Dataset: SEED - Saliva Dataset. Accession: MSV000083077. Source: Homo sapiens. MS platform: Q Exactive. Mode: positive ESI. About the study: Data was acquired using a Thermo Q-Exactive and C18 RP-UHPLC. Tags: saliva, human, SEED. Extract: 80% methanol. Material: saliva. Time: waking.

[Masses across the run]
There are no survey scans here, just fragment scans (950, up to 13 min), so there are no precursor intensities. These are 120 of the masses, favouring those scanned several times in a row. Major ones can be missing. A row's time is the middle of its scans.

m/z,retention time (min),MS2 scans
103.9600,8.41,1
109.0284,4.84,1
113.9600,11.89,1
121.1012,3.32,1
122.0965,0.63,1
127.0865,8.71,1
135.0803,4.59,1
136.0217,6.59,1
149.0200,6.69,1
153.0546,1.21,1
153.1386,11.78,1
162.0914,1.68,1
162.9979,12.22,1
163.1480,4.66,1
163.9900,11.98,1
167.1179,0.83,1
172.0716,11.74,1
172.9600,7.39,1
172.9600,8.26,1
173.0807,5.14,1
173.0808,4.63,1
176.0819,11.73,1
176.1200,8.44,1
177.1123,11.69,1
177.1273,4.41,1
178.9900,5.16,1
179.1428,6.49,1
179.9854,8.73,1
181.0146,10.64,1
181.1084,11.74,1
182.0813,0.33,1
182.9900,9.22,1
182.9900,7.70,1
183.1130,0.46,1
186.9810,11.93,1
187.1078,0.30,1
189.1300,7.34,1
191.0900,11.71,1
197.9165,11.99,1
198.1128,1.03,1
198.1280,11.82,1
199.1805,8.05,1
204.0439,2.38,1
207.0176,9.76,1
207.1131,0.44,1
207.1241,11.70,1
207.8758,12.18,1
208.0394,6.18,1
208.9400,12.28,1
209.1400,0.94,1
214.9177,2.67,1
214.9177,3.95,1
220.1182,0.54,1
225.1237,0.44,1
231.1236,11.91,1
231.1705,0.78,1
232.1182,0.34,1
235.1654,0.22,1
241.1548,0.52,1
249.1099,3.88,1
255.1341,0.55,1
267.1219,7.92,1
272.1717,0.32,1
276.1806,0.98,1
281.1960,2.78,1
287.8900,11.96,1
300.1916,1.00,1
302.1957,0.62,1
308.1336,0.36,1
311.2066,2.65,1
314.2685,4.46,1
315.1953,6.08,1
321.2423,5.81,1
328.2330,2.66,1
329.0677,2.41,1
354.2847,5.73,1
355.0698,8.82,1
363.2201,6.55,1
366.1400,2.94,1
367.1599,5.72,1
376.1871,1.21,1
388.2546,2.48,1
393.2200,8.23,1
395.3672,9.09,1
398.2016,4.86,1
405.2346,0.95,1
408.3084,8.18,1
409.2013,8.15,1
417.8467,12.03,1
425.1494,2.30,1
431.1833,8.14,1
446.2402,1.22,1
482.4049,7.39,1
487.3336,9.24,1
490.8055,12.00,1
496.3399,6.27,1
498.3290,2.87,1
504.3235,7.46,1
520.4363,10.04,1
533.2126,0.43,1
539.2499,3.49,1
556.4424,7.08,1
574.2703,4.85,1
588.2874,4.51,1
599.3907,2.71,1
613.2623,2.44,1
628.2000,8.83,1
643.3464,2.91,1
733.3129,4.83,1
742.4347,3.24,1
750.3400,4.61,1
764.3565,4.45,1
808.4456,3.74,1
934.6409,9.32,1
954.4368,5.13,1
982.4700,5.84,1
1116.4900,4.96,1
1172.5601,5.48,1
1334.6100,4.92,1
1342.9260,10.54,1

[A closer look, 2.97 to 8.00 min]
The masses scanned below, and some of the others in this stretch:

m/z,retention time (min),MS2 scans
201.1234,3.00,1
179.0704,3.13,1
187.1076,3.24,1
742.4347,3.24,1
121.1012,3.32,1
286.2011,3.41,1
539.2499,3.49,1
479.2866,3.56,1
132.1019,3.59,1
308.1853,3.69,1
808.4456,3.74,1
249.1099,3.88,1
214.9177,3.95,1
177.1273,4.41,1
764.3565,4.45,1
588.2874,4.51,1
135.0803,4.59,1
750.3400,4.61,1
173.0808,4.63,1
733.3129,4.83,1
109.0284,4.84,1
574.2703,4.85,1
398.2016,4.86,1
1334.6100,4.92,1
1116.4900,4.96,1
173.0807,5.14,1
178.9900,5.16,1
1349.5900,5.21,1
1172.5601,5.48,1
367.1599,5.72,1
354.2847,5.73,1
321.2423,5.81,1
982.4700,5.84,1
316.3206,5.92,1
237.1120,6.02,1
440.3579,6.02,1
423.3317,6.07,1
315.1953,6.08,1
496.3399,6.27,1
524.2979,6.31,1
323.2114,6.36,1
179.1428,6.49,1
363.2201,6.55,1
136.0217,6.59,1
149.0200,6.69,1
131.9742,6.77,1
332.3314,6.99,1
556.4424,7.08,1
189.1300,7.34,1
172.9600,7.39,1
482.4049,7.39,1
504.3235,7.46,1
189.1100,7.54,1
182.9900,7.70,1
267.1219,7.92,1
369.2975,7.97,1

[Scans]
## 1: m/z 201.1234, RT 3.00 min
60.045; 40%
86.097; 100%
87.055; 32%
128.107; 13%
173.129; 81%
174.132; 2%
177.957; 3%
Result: Ion formula C9H17N2O3+; adduct and structure open. (p = 1.00).
Peak assignments:
- 173.129 C8H17N2O2+
- 128.107 C7H14NO+
- 87.055 C3H7N2O+
- 86.097 C5H12N+
- 60.045 C2H6NO+

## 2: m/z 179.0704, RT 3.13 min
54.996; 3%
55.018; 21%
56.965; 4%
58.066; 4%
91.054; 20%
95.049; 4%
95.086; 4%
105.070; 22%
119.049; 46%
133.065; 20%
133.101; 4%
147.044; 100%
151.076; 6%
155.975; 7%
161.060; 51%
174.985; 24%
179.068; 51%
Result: Neutral formula C10H10O3 ([M+H]+); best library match Coniferyl aldehyde, SMILES C(C=O)=Cc1ccc(O)c(OC)c1.
Peak assignments:
- 161.060 C10H9O2+
- 151.076 C9H11O2+
- 147.044 C9H7O2+ coumaroyl acylium
- 133.065 C9H9O+
- 119.049 C8H7O+
- 105.070 C8H9+
- 95.049 C6H7O+
- 91.054 C7H7+ benzyl/tropylium
- 55.018 C3H3O+

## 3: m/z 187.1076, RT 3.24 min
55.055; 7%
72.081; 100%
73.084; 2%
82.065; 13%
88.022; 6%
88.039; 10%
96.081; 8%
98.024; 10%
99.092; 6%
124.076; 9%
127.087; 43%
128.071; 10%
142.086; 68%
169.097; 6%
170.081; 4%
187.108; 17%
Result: Ion formula C8H15N2O3+; adduct and structure open. (p = 0.99).
Peak assignments:
- 187.108 C8H15N2O3+ (precursor)
- 170.081 C8H12NO3+
- 169.097 C8H13N2O2+
- 142.086 C7H12NO2+
- 128.071 C6H10NO2+
- 127.087 C6H11N2O+
- 124.076 C7H10NO+
- 99.092 C5H11N2+
- 98.024 C4H4NO2+
- 96.081 C6H10N+
- 88.039 C3H6NO2+
- 82.065 C5H8N+
- 72.081 C4H10N+
- 55.055 C4H7+

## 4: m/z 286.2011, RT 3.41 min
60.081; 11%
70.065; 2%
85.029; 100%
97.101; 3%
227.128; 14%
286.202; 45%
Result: [M+H]+ of CAR 8:1, C15H27NO4 (rule-based lipid annotation).
Peak assignments:
- 286.202 C15H28NO4+ (precursor)
- 227.128 C12H19O4+
- 85.029 C4H5O2+
- 60.081 C3H10N+

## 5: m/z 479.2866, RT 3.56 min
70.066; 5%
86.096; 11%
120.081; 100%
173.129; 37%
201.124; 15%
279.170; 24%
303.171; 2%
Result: Ion C24H39N4O6+, likely [M+H]+ of C24H38N4O6; structure open. (p = 0.99). Likely class: Polypeptides.
Peak assignments:
- 279.170 C15H23N2O3+
- 201.124 C9H17N2O3+
- 173.129 C8H17N2O2+
- 120.081 C8H10N+
- 86.096 C5H12N+
- 70.066 C4H8N+

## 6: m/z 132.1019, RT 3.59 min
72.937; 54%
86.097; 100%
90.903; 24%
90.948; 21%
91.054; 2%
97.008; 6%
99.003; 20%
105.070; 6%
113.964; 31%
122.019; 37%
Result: Ion C6H14NO2+, likely [M+H]+ of C6H13NO2; structure open. Much of the strong signal is not assigned to this ion.

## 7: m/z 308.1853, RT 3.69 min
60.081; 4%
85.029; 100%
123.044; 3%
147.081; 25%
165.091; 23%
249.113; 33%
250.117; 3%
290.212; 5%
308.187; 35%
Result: Ion formula C17H26NO4+; adduct and structure open. (p = 1.00).
Peak assignments:
- 308.187 C17H26NO4+ (precursor)
- 249.113 C14H17O4+
- 165.091 C10H13O2+
- 147.081 C10H11O+
- 85.029 C4H5O2+
- 60.081 C3H10N+

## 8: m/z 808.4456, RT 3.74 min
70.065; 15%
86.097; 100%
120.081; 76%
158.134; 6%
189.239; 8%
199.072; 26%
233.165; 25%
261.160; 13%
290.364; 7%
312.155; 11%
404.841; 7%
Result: Ion formula C38H62N7O12+; adduct and structure open. (p = 0.94). Likely class: Polypeptides.
Peak assignments:
- 261.160 C15H21N2O2+
- 233.165 C14H21N2O+
- 120.081 C8H10N+
- 86.097 C5H12N+
- 70.065 C4H8N+

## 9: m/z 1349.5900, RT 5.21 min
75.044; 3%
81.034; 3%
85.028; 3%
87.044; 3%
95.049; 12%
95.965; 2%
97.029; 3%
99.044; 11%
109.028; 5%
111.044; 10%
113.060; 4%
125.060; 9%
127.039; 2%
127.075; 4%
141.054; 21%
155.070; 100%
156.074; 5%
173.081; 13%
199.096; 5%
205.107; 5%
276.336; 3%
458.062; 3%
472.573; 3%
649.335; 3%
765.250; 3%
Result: Fragments with one fitting formula: 173.081 C8H13O4+, 155.070 C8H11O3+, 125.060 C7H9O2+, 111.044 C6H7O2+, 109.028 C6H5O2+, 99.044 C5H7O2+, 95.049 C6H7O+.

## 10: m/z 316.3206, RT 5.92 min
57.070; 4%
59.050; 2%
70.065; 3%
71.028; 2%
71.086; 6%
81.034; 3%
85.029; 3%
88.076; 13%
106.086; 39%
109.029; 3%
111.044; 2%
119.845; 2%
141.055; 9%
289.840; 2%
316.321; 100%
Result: Ion formula C19H42NO2+; adduct and structure open. (p = 0.98).
Peak assignments:
- 316.321 C19H42NO2+ (precursor)
- 71.086 C5H11+
- 59.050 C3H7O+
- 57.070 C4H9+

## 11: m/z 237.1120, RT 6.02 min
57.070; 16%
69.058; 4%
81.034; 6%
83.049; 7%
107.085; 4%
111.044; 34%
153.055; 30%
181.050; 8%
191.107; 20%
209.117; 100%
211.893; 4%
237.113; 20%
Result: Ion formula C13H17O4+; adduct and structure open. (p = 0.99).
Peak assignments:
- 237.113 C13H17O4+ (precursor)
- 209.117 C12H17O3+
- 191.107 C12H15O2+
- 181.050 C9H9O4+
- 153.055 C8H9O3+
- 111.044 C6H7O2+
- 107.085 C8H11+
- 83.049 C5H7O+
- 81.034 C5H5O+
- 57.070 C4H9+

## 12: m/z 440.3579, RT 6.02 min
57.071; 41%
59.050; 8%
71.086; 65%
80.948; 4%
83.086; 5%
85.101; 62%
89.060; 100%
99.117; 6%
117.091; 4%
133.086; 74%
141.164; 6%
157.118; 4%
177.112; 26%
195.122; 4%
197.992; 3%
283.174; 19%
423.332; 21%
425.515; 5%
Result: Tentatively CCCCCCCCCCOCCOCCOCCOCCOCCOCCO or a related isomer (C22H46O7, [M+NH4]+). (p = 0.63). Likely class: Organooxygen compounds.
Peak assignments:
- 423.332 C22H47O7+
- 177.112 C8H17O4+
- 141.164 C10H21+
- 133.086 C6H13O3+
- 117.091 C6H13O2+
- 99.117 C7H15+
- 89.060 C4H9O2+
- 85.101 C6H13+
- 83.086 C6H11+
- 71.086 C5H11+
- 59.050 C3H7O+
- 57.071 C4H9+

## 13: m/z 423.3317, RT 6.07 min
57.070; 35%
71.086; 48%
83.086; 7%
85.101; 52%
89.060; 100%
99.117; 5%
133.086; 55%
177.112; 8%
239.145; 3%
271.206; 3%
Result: Comes out with scan 12, and the two masses fit one molecule, C22H46O7, as [M+NH4]+ there and [M+H]+ here. The ion is then C22H47O7+.
Peak assignments:
- 177.112 C8H17O4+
- 133.086 C6H13O3+
- 99.117 C7H15+
- 89.060 C4H9O2+
- 85.101 C6H13+
- 83.086 C6H11+
- 71.086 C5H11+
- 57.070 C4H9+

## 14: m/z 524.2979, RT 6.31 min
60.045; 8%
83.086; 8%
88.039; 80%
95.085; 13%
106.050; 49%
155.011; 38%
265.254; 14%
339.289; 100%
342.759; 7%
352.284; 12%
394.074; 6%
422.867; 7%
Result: [M+H]+ of C24H46NO9P. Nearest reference: LPS 18:1; the fit is partial.
Peak assignments:
- 352.284 C21H38NO3+
- 339.289 C21H39O3+
- 265.254 C18H33O+
- 155.011 C3H8O5P+
- 106.050 C3H8NO3+
- 88.039 C3H6NO2+
- 83.086 C6H11+

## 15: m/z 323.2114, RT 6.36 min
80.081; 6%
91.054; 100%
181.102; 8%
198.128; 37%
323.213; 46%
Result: Ion C21H27N2O+, likely [M+H]+ of C21H26N2O; structure open. (p = 0.99).
Structure candidates for C21H26N2O [M+H]+, most likely first:
- 3-Cyclohexyl-1,1-dibenzylurea, O=C(NC1CCCCC1)N(Cc1ccccc1)Cc1ccccc1: 0.35
- not listed: 0.65
Peak assignments:
- 323.213 C21H27N2O+ (precursor)
- 198.128 C14H16N+
- 181.102 C14H13+
- 91.054 C7H7+

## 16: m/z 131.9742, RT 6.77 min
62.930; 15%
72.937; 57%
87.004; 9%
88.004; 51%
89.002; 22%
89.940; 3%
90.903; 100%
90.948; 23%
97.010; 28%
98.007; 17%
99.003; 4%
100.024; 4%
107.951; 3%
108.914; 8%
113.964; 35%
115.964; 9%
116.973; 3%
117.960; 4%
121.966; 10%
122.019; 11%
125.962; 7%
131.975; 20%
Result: Reads as inorganic or metal-containing ion. (p = 0.80)

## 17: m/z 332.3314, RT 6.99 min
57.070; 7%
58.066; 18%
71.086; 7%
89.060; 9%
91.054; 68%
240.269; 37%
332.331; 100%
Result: Ion formula C23H42N+; adduct and structure open. (p = 1.00).
Peak assignments:
- 332.331 C23H42N+ (precursor)
- 240.269 C16H34N+
- 91.054 C7H7+
- 71.086 C5H11+
- 58.066 C3H8N+
- 57.070 C4H9+

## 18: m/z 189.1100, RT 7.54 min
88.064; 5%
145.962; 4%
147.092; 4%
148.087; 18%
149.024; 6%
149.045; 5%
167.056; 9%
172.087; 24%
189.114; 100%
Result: Unassigned.

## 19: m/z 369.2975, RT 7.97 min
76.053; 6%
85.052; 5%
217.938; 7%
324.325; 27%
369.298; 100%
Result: Ion formula C20H42NaO4+; adduct and structure open. This ion alone may not settle the call.

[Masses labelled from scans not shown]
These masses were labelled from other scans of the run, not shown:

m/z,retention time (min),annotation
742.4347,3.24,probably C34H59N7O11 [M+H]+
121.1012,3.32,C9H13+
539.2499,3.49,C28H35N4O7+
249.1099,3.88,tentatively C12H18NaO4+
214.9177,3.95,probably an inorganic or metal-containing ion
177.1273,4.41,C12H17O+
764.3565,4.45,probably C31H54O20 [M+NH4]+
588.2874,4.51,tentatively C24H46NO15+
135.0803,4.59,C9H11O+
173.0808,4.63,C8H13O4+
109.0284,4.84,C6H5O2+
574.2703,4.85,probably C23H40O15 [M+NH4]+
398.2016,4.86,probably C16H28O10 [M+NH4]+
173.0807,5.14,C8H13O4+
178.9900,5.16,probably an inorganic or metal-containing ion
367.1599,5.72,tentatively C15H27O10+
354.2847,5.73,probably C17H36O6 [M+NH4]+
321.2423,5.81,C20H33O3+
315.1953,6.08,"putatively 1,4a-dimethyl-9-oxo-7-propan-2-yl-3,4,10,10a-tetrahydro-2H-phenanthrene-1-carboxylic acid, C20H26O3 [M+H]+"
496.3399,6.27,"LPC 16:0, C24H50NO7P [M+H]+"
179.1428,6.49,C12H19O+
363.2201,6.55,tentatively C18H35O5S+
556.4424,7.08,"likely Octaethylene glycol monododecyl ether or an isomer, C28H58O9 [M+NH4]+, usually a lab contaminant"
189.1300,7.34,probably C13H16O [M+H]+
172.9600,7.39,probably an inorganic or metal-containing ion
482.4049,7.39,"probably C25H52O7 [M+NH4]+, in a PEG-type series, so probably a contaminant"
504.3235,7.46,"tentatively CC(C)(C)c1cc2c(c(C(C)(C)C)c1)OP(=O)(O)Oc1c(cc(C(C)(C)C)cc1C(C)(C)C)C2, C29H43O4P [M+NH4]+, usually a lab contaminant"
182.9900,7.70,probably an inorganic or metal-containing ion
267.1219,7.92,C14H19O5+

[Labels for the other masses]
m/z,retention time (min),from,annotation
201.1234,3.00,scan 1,C9H17N2O3+
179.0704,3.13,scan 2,"putatively Coniferyl aldehyde, C10H10O3 [M+H]+"
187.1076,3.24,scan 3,C8H15N2O3+
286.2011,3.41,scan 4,"CAR 8:1, C15H27NO4 [M+H]+"
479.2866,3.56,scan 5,probably C24H38N4O6 [M+H]+
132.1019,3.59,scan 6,probably C6H13NO2 [M+H]+ (the spectrum may be mixed)
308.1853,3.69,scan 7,C17H26NO4+
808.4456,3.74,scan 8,C38H62N7O12+
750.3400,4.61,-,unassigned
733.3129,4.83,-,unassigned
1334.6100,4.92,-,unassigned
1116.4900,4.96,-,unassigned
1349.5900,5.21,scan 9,unassigned
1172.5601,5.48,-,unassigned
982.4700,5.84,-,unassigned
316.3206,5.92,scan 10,C19H42NO2+
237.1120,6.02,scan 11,C13H17O4+
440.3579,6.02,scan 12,"tentatively CCCCCCCCCCOCCOCCOCCOCCOCCOCCO or an isomer, C22H46O7 [M+NH4]+, usually a lab contaminant"
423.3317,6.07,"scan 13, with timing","probably [M+H]+ of the molecule that gives 440.3579 (tentatively CCCCCCCCCCOCCOCCOCCOCCOCCOCCO or an isomer), usually a lab contaminant"
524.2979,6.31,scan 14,"tentatively LPS 18:1 or an isomer, C24H46NO9P [M+H]+"
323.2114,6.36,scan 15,probably C21H26N2O [M+H]+
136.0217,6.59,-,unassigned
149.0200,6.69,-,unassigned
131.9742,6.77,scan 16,probably an inorganic or metal-containing ion
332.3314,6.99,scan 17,C23H42N+
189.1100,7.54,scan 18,unassigned
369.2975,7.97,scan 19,probably C20H42NaO4+

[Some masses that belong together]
- At 6.02 min, 2 masses probably come from one molecule, tentatively CCCCCCCCCCOCCOCCOCCOCCOCCOCCO or an isomer (C22H46O7), usually a lab contaminant: 440.3579 [M+NH4]+ and 423.3317 [M+H]+.